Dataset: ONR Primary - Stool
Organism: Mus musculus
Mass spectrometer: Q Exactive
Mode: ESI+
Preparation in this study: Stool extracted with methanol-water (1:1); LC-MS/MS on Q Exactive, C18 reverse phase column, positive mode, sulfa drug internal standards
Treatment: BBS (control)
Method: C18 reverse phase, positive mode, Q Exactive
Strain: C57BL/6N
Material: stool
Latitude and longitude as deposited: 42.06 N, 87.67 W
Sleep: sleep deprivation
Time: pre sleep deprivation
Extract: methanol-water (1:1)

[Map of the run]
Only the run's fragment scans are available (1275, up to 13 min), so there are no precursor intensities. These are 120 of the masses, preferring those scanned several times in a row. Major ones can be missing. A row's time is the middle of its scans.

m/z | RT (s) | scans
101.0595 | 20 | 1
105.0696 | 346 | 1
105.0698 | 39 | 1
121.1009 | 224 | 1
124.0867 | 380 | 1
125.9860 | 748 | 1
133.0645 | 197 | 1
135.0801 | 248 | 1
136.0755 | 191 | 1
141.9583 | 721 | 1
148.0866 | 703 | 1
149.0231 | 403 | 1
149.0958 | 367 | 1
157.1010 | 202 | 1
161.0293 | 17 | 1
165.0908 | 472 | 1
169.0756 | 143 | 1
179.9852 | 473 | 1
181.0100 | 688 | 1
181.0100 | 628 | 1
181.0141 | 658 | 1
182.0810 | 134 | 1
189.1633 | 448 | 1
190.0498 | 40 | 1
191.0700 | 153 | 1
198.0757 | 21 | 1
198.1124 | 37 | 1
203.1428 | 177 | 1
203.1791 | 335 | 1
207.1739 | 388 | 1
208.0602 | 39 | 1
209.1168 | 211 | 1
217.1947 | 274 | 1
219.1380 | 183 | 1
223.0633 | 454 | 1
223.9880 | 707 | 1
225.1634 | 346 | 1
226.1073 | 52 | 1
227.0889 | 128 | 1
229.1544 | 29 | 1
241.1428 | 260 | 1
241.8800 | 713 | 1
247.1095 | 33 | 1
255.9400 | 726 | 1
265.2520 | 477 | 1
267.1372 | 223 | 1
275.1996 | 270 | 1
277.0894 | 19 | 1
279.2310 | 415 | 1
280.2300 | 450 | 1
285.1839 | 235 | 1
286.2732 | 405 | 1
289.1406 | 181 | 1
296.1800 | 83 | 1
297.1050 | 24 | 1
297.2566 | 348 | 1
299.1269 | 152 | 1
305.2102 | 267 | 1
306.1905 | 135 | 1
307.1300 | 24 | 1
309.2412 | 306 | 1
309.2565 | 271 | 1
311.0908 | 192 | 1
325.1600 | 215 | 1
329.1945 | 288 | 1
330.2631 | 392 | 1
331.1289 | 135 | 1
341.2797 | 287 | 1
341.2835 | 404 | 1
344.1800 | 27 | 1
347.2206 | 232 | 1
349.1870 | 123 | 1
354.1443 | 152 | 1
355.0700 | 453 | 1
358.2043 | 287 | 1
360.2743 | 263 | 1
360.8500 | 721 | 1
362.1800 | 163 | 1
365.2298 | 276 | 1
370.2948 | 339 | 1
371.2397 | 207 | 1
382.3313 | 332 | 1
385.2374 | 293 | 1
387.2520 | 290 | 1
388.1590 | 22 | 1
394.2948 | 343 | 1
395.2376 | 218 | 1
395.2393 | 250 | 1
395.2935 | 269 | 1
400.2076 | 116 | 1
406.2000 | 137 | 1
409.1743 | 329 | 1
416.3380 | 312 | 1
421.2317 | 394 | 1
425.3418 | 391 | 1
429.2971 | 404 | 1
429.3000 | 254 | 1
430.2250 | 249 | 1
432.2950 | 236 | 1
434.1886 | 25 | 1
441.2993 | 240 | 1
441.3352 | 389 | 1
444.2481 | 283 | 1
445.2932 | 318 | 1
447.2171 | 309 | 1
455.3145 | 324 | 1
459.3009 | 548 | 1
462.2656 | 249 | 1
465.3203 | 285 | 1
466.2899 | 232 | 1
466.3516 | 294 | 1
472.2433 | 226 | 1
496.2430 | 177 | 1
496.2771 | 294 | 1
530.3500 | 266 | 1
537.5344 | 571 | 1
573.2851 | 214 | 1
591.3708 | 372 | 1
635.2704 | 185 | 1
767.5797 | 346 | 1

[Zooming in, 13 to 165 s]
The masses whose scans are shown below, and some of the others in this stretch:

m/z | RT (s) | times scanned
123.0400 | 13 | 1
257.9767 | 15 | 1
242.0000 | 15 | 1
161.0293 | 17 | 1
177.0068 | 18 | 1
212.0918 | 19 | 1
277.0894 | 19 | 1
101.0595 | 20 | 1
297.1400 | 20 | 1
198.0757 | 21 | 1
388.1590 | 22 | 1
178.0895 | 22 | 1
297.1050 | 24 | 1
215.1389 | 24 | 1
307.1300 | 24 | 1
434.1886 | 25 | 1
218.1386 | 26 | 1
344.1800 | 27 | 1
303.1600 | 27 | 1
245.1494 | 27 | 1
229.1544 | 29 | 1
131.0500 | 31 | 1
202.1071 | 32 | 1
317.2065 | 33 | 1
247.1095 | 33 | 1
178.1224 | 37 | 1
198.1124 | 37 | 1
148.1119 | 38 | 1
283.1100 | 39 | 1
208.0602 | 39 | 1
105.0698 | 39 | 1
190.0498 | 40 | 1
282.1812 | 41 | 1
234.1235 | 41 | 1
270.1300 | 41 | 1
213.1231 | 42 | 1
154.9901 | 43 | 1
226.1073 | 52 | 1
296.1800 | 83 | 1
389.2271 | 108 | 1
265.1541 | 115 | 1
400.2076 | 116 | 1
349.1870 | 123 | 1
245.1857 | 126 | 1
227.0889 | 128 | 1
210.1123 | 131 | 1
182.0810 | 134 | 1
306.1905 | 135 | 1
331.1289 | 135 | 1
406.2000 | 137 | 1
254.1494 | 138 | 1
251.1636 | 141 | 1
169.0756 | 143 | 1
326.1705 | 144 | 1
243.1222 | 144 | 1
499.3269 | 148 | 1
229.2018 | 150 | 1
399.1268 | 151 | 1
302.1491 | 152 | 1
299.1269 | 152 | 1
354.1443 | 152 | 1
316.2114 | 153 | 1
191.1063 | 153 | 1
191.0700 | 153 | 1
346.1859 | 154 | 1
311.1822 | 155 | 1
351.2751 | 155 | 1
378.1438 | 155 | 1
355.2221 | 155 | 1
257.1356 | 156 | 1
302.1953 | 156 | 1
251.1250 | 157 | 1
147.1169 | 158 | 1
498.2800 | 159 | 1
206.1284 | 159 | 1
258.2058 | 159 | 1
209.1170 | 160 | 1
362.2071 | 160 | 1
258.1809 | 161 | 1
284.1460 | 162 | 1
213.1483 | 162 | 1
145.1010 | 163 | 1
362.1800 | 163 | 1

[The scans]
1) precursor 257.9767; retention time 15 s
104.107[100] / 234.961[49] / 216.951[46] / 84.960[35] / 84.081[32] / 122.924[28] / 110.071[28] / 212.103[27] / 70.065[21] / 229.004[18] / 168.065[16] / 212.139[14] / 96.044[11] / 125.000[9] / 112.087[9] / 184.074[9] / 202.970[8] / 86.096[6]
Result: Likely inorganic or metal-containing ion. A better scan would help confirm this.

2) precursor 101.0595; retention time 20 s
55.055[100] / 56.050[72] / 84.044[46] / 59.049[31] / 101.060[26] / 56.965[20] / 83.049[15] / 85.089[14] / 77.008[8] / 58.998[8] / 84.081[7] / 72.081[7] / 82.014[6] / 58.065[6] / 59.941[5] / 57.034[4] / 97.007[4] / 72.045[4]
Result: Likely formula C5H8O2 ([M+H]+, ion C5H9O2+).

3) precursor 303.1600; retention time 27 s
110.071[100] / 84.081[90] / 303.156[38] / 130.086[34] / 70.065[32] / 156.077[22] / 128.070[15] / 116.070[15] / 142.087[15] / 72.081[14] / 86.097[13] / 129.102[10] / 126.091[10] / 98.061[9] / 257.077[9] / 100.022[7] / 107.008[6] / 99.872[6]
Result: Fragments with one fitting formula: 142.087 C7H12NO2+, 130.086 C6H12NO2+, 116.070 C5H10NO2+, 110.071 C5H8N3+, 98.061 C5H8NO+, 86.097 C5H12N+, 84.081 C5H10N+, 72.081 C4H10N+, 70.065 C4H8N+. Possible markers: 110.071 (histidine immonium), 84.081 (lysine or pipecolate immonium), 70.065 (proline immonium).

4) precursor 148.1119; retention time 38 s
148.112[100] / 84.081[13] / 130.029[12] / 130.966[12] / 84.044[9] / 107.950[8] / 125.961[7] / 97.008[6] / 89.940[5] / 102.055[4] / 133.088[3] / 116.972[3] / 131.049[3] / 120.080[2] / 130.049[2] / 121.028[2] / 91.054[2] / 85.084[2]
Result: The ion is C10H14N+. Possibly formed in the source.

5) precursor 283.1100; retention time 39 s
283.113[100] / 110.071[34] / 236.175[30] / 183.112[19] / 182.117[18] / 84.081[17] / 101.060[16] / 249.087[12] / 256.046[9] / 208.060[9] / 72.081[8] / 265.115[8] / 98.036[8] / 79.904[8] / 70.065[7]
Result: Fragments with one fitting formula: 101.060 C5H9O2+, 84.081 C5H10N+, 72.081 C4H10N+, 70.065 C4H8N+. Possible markers: 84.081 (lysine or pipecolate immonium), 70.065 (proline immonium).

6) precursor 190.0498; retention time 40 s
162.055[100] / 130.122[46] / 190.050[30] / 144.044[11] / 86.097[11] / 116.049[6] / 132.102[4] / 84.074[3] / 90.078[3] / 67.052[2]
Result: Tentatively Kynurenic acid, O=C(O)c1cc(=O)c2ccccc2[nH]1 (C10H7NO3, [M+H]+). Likely class: Quinolines and derivatives.
Structure candidates for C10H7NO3 [M+H]+, most likely first:
- Kynurenic acid, O=C(O)c1cc(=O)c2ccccc2[nH]1 0.67
- 8-hydroxy-2-quinolinecarboxylic acid, O=C(O)c1ccc2cccc(O)c2n1 0.05
- 3-Hydroxyquinoline-2-carboxylic acid, O=C(O)c1nc2ccccc2cc1O 0.03
- other 0.25
Peak formulas, by exact mass:
- 190.050 C10H8NO3+ precursor
- 162.055 C9H8NO2+
- 144.044 C9H6NO+
- 116.049 C8H6N+

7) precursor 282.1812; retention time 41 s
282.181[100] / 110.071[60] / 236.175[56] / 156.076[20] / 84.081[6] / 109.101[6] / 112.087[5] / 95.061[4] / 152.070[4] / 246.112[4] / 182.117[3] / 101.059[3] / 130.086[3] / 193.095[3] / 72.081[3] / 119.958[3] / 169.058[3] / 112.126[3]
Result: [M+H]+ of C14H23N3O3; probably 3-(1H-imidazol-5-yl)-2-(octanoylamino)propanoic acid, CCCCCCCC(=O)NC(Cc1cnc[nH]1)C(=O)O or a near isomer. Likely class: Carboxylic acids and derivatives.
Structure candidates for C14H23N3O3 [M+H]+, most likely first:
- 3-(1H-imidazol-5-yl)-2-(octanoylamino)propanoic acid, CCCCCCCC(=O)NC(Cc1cnc[nH]1)C(=O)O 0.21
- other 0.79
Peak formulas, by exact mass:
- 282.181 C14H24N3O3+ precursor
- 236.175 C13H22N3O+
- 182.117 C10H16NO2+
- 156.076 C6H10N3O2+
- 152.070 C8H10NO2+
- 130.086 C6H12NO2+
- 112.087 C5H10N3+
- 110.071 C5H8N3+
- 109.101 C8H13+
- 101.059 C5H9O2+
- 95.061 C5H7N2+
- 84.081 C5H10N+
- 72.081 C4H10N+

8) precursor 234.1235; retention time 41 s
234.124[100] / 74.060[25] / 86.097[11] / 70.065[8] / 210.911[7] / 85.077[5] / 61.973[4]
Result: Ion formula probably C12H16N3O2+.
Peak formulas, by exact mass:
- 234.124 C12H16N3O2+ precursor
- 86.097 C5H12N+
- 85.077 C4H9N2+
- 74.060 C3H8NO+
- 70.065 C4H8N+

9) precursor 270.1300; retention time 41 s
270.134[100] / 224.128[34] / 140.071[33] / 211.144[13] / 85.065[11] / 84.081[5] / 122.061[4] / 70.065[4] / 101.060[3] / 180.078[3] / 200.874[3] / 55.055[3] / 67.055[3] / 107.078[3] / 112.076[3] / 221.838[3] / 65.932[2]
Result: Ion formula probably C13H20NO5+.
Peak formulas, by exact mass:
- 270.134 C13H20NO5+ precursor
- 224.128 C12H18NO3+
- 140.071 C7H10NO2+
- 122.061 C7H8NO+
- 112.076 C6H10NO+
- 101.060 C5H9O2+
- 85.065 C5H9O+
- 84.081 C5H10N+
- 70.065 C4H8N+
- 67.055 C5H7+
- 55.055 C4H7+

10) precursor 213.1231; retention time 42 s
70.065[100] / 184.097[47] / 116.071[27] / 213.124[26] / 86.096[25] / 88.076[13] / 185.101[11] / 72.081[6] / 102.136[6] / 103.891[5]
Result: [M+H]+ of C10H16N2O3; a weak lead is Pro-Pro, O=C(O)C1CCCN1C(=O)C1CCCN1 or something close to it. Likely class: Carboxylic acids and derivatives.
Peak formulas, by exact mass:
- 213.124 C10H17N2O3+ precursor
- 184.097 C9H14NO3+
- 116.071 C5H10NO2+
- 88.076 C4H10NO+
- 86.096 C5H12N+
- 72.081 C4H10N+
- 70.065 C4H8N+

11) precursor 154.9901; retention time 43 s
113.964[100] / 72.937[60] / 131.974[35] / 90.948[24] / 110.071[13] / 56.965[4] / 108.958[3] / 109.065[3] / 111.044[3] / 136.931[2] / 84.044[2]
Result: Likely inorganic or metal-containing ion.

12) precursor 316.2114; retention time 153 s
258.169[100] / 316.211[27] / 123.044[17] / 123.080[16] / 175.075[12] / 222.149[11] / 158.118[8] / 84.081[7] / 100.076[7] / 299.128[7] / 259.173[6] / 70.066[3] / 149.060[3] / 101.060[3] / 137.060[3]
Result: Ion formula probably C16H30NO5+.
Peak formulas, by exact mass:
- 316.211 C16H30NO5+ precursor
- 258.169 C13H24NO4+
- 222.149 C13H20NO2+
- 158.118 C8H16NO2+
- 123.080 C8H11O+
- 123.044 C7H7O2+
- 100.076 C5H10NO+
- 84.081 C5H10N+

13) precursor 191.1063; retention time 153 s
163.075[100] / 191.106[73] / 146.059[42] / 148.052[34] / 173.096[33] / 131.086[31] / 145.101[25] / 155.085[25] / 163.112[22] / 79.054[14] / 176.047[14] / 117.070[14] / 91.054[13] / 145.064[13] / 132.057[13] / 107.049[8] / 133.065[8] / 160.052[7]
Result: The ion is C12H15O2+. A better scan would help confirm this.
Peak formulas, by exact mass:
- 191.106 C12H15O2+ precursor
- 173.096 C12H13O+
- 163.112 C11H15O+
- 163.075 C10H11O2+
- 155.085 C12H11+
- 148.052 C9H8O2+•
- 145.101 C11H13+
- 145.064 C10H9O+
- 133.065 C9H9O+
- 132.057 C9H8O+•
- 131.086 C10H11+
- 117.070 C9H9+
- 107.049 C7H7O+
- 91.054 C7H7+
- 79.054 C6H7+

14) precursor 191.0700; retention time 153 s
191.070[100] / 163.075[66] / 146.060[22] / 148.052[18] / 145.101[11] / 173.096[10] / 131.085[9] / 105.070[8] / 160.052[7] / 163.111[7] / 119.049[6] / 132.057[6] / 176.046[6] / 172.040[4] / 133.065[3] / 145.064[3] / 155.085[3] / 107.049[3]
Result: [M+H-H2O]+ of C11H12O4; a weak lead is 3,4-Dimethoxycinnamic acid, COc1ccc(C=CC(=O)O)cc1OC or something close to it.
Structure candidates for C11H12O4 [M+H-H2O]+, most likely first:
- 3,4-Dimethoxycinnamic acid, COc1ccc(C=CC(=O)O)cc1OC 0.43
- 3,5-Dimethoxycinnamic acid, COc1cc(C=CC(=O)O)cc(OC)c1 0.03
- other 0.54
Peak formulas, by exact mass:
- 191.070 C11H11O3+ precursor
- 163.075 C10H11O2+
- 160.052 C10H8O2+•
- 148.052 C9H8O2+•
- 145.064 C10H9O+
- 133.065 C9H9O+
- 119.049 C8H7O+
- 105.070 C8H9+

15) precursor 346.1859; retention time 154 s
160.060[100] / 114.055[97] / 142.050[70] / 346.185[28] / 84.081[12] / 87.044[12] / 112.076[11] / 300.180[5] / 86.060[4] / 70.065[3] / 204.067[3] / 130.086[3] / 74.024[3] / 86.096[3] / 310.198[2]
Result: Fragments with one fitting formula: 142.050 C6H8NO3+, 114.055 C5H8NO2+, 112.076 C6H10NO+, 87.044 C4H7O2+, 84.081 C5H10N+.

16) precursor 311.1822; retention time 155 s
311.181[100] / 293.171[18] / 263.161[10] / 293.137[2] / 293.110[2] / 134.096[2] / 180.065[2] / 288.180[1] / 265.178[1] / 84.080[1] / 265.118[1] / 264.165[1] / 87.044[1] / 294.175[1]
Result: Ion formula probably C15H28NaO5+.
Peak formulas, by exact mass:
- 311.181 C15H28NaO5+ precursor
- 293.171 C15H26NaO4+
- 265.178 C14H26NaO3+
- 263.161 C14H24NaO3+

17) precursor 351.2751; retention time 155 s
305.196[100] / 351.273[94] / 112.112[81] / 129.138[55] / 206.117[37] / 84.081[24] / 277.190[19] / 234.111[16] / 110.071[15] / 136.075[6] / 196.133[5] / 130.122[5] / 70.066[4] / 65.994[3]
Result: Likely formula C19H34N4O2 ([M+H]+, ion C19H35N4O2+).
Structure candidates for C19H34N4O2 [M+H]+, most likely first:
- NCCCNCCCCNCCCNC(=O)CCc1ccc(O)cc1 0.45
- NCCCNCCCCNCCCNC(=O)CCc1ccccc1O 0.06
- NCCCNCCCCNCCCNC(=O)CCc1cccc(O)c1 0.05
- other 0.44
Peak formulas, by exact mass:
- 351.273 C19H35N4O2+ precursor
- 277.190 C16H25N2O2+
- 206.117 C12H16NO2+
- 196.133 C11H18NO2+
- 136.075 C8H10NO+
- 130.122 C7H16NO+
- 129.138 C7H17N2+
- 112.112 C7H14N+
- 110.071 C5H8N3+
- 84.081 C5H10N+
- 70.066 C4H8N+

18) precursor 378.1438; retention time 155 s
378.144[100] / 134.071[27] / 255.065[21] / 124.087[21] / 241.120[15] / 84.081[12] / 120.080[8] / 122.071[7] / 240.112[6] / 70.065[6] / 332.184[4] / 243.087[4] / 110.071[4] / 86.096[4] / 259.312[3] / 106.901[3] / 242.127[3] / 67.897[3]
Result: Formula candidates: C21H20N3O4+, score 0.52. The first would be C21H19N3O4 as [M+H]+. If C21H20N3O4+: fragment formulas: 255.065 C15H11O4+, 240.112 C14H14N3O+, 134.071 C7H8N3+, 124.087 C6H10N3+, 122.071 C6H8N3+, 120.080 C8H10N+, 110.071 C5H8N3+, 86.096 C5H12N+, 84.081 C5H10N+, 70.065 C4H8N+.

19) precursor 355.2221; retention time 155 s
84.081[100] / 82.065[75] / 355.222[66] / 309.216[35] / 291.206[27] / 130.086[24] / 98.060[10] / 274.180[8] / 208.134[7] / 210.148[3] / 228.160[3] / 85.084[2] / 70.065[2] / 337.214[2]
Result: Ion formula probably C18H31N2O5+. A better scan would help confirm this.
Peak formulas, by exact mass:
- 355.222 C18H31N2O5+ precursor
- 309.216 C17H29N2O3+
- 291.206 C17H27N2O2+
- 274.180 C17H24NO2+
- 208.134 C12H18NO2+
- 130.086 C6H12NO2+
- 98.060 C5H8NO+
- 84.081 C5H10N+
- 82.065 C5H8N+

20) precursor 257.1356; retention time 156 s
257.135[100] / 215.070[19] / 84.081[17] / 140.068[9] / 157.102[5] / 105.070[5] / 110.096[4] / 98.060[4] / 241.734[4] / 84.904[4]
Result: Ion formula probably C16H18NO2+. The selected precursor is its M+1 isotope peak.

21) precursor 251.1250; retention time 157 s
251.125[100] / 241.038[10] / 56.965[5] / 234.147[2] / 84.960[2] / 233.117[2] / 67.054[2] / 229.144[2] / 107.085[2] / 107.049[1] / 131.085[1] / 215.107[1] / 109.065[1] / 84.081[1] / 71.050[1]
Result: Fragments with one fitting formula: 107.085 C8H11+, 84.081 C5H10N+, 67.054 C5H7+.

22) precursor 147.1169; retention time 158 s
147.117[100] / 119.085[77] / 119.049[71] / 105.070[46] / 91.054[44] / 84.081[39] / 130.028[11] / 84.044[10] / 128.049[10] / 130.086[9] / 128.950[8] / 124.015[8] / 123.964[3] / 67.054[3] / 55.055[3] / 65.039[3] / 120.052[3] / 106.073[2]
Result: Neutral losses: C2H4 to 119.085, C3H6 to 105.070, C4H8 to 91.054. Fragments with one fitting formula: 119.085 C9H11+, 105.070 C8H9+, 91.054 C7H7+. Possible markers: 91.054 (benzyl or tropylium).

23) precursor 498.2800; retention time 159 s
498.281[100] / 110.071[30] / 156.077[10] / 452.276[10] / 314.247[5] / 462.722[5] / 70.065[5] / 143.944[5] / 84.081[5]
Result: Ion formula probably C24H40N3O8+. Likely class: Carboxylic acids and derivatives. A better scan would help confirm this.
Peak formulas, by exact mass:
- 498.281 C24H40N3O8+ precursor
- 452.276 C23H38N3O6+
- 314.247 C21H32NO+
- 156.077 C6H10N3O2+
- 110.071 C5H8N3+
- 84.081 C5H10N+
- 70.065 C4H8N+

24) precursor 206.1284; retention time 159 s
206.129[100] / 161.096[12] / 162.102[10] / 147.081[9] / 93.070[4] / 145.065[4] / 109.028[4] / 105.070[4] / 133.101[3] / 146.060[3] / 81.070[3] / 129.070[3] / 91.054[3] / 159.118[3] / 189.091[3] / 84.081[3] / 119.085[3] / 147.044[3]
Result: Ion formula probably C11H16N3O+.
Peak formulas, by exact mass:
- 206.129 C11H16N3O+ precursor
- 162.102 C9H12N3+
- 147.081 C10H11O+
- 146.060 C9H8NO+
- 145.065 C10H9O+
- 133.101 C10H13+
- 129.070 C10H9+
- 119.085 C9H11+
- 105.070 C8H9+
- 93.070 C7H9+
- 91.054 C7H7+
- 84.081 C5H10N+
- 81.070 C6H9+

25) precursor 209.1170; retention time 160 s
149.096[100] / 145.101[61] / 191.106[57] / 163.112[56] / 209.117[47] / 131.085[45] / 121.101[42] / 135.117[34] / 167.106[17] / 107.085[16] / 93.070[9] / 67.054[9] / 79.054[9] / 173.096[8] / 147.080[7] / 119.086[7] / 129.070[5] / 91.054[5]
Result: [M+H-H2O]+ of C12H18O4; a weak lead is 12-hydroxyjasmonic acid, O=C(O)CC1CCC(=O)C1CC=CCCO or something close to it.
Structure candidates for C12H18O4 [M+H-H2O]+, most likely first:
- 12-hydroxyjasmonic acid, O=C(O)CC1CCC(=O)C1CC=CCCO 0.22
- 4'-hydroxyjasmonic acid, CC(O)C=CCC1C(=O)CCC1CC(=O)O 0.06
- other 0.72
Peak formulas, by exact mass:
- 209.117 C12H17O3+ precursor
- 191.106 C12H15O2+
- 173.096 C12H13O+
- 167.106 C10H15O2+
- 163.112 C11H15O+
- 149.096 C10H13O+
- 147.080 C10H11O+
- 145.101 C11H13+
- 135.117 C10H15+
- 131.085 C10H11+
- 129.070 C10H9+
- 121.101 C9H13+
- 119.086 C9H11+
- 107.085 C8H11+
- 93.070 C7H9+
- 91.054 C7H7+
- 79.054 C6H7+
- 67.054 C5H7+

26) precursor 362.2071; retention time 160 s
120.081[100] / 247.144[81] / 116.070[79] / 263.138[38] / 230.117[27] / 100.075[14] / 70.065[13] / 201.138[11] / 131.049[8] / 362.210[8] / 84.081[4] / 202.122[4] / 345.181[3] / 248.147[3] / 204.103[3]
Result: [M+H]+ of C19H27N3O4; a weak lead is Val-Phe-Pro, CC(C)C(N)C(=O)NC(Cc1ccccc1)C(=O)N1CCCC1C(=O)O or something close to it. Likely class: Carboxylic acids and derivatives.
Peak formulas, by exact mass:
- 362.210 C19H28N3O4+ precursor
- 263.138 C14H19N2O3+
- 247.144 C14H19N2O2+
- 230.117 C14H16NO2+
- 201.138 C13H17N2+
- 131.049 C9H7O+
- 120.081 C8H10N+
- 116.070 C5H10NO2+
- 100.075 C5H10NO+
- 84.081 C5H10N+
- 70.065 C4H8N+

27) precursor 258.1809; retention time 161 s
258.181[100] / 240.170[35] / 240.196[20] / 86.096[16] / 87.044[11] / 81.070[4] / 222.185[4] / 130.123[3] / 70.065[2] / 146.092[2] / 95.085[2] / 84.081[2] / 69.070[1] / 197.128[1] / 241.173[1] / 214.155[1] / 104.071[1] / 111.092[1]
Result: Neutral losses: H2O to 240.170. Fragments with one fitting formula: 146.092 C5H12N3O2+, 130.123 C7H16NO+, 95.085 C7H11+, 87.044 C4H7O2+, 86.096 C5H12N+, 84.081 C5H10N+, 81.070 C6H9+, 70.065 C4H8N+. Possible markers: 86.096 (leucine or isoleucine immonium).

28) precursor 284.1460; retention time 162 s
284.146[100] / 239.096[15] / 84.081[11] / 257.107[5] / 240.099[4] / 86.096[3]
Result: Ion formula probably C12H23NNaO5+. Another ion of the same compound would help confirm this.

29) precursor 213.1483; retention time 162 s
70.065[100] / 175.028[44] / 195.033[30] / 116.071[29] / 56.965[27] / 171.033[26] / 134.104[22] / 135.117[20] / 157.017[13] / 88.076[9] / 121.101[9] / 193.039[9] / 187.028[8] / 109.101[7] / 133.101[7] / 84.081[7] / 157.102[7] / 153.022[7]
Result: Fragments with one fitting formula: 135.117 C10H15+, 121.101 C9H13+, 109.101 C8H13+.

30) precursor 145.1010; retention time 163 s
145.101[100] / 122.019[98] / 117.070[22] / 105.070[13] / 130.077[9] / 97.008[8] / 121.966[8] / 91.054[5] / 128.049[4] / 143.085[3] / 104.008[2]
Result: The ion is C11H13+. Possibly formed in the source.

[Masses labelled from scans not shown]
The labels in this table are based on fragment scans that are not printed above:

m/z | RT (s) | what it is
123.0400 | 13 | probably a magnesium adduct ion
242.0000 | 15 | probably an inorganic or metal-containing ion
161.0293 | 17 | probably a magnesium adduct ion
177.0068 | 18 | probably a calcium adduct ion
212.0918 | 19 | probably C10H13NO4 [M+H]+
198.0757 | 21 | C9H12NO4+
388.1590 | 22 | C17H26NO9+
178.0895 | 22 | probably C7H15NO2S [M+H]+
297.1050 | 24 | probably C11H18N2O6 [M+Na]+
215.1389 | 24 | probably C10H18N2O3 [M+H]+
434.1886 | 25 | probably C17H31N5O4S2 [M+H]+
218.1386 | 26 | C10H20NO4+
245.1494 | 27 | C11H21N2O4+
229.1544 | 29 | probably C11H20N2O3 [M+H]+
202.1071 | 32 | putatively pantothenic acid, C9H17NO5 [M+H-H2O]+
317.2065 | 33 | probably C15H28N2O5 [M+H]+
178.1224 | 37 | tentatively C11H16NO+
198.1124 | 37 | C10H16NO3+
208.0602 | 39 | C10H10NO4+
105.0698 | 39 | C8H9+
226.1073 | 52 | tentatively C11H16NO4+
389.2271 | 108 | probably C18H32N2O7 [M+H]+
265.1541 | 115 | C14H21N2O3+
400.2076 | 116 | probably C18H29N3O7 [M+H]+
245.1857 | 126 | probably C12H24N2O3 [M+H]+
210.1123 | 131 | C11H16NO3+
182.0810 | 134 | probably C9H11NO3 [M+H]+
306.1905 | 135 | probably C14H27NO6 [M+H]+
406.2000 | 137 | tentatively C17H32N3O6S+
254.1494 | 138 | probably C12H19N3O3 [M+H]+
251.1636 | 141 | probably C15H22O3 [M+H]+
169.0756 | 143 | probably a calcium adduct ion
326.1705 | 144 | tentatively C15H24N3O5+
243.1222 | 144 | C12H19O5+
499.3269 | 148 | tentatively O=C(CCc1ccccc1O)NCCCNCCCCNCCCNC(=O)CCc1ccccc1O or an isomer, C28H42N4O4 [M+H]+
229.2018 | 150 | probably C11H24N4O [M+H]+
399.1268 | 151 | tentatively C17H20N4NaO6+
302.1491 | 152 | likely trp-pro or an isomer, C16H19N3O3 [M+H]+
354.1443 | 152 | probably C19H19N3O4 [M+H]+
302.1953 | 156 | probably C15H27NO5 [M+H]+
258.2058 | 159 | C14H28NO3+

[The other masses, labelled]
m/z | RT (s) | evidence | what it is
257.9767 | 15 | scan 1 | probably an inorganic or metal-containing ion
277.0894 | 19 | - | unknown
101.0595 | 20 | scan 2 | probably C5H8O2 [M+H]+
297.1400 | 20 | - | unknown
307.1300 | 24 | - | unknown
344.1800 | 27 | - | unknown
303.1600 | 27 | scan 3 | unknown
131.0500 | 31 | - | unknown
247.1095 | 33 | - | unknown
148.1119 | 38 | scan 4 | probably C10H14N+
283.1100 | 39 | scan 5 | unknown
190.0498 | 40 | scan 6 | tentatively Kynurenic acid, C10H7NO3 [M+H]+
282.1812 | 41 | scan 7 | likely 3-(1H-imidazol-5-yl)-2-(octanoylamino)propanoic acid or an isomer, C14H23N3O3 [M+H]+
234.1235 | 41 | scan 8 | tentatively C12H16N3O2+
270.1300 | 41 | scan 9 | tentatively C13H20NO5+
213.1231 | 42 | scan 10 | tentatively Pro-Pro or an isomer, C10H16N2O3 [M+H]+
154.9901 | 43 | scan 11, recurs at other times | probably an inorganic or metal-containing ion (perhaps background, or a peak's tail)
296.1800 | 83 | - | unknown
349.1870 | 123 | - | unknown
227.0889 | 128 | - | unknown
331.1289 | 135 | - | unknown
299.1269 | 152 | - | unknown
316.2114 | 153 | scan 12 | tentatively C16H30NO5+
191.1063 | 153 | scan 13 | probably C12H15O2+
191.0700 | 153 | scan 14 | tentatively 3,4-Dimethoxycinnamic acid or an isomer, C11H12O4 [M+H-H2O]+
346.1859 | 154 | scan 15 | unknown
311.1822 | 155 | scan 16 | tentatively C15H28NaO5+
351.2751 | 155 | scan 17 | probably C19H34N4O2 [M+H]+
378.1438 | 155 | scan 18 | unknown
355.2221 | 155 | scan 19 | tentatively C18H31N2O5+
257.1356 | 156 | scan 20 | perhaps an isotope peak of C16H18NO2+
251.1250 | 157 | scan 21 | unknown
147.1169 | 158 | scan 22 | unknown
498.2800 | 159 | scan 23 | tentatively C24H40N3O8+
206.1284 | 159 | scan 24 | tentatively C11H16N3O+
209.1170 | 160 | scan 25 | tentatively 12-hydroxyjasmonic acid or an isomer, C12H18O4 [M+H-H2O]+
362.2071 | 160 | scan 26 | tentatively Val-Phe-Pro or an isomer, C19H27N3O4 [M+H]+
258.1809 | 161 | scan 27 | unknown
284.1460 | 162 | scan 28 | tentatively C12H23NNaO5+
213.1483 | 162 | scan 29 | unknown
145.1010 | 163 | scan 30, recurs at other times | probably C11H13+ (perhaps background, or a peak's tail)
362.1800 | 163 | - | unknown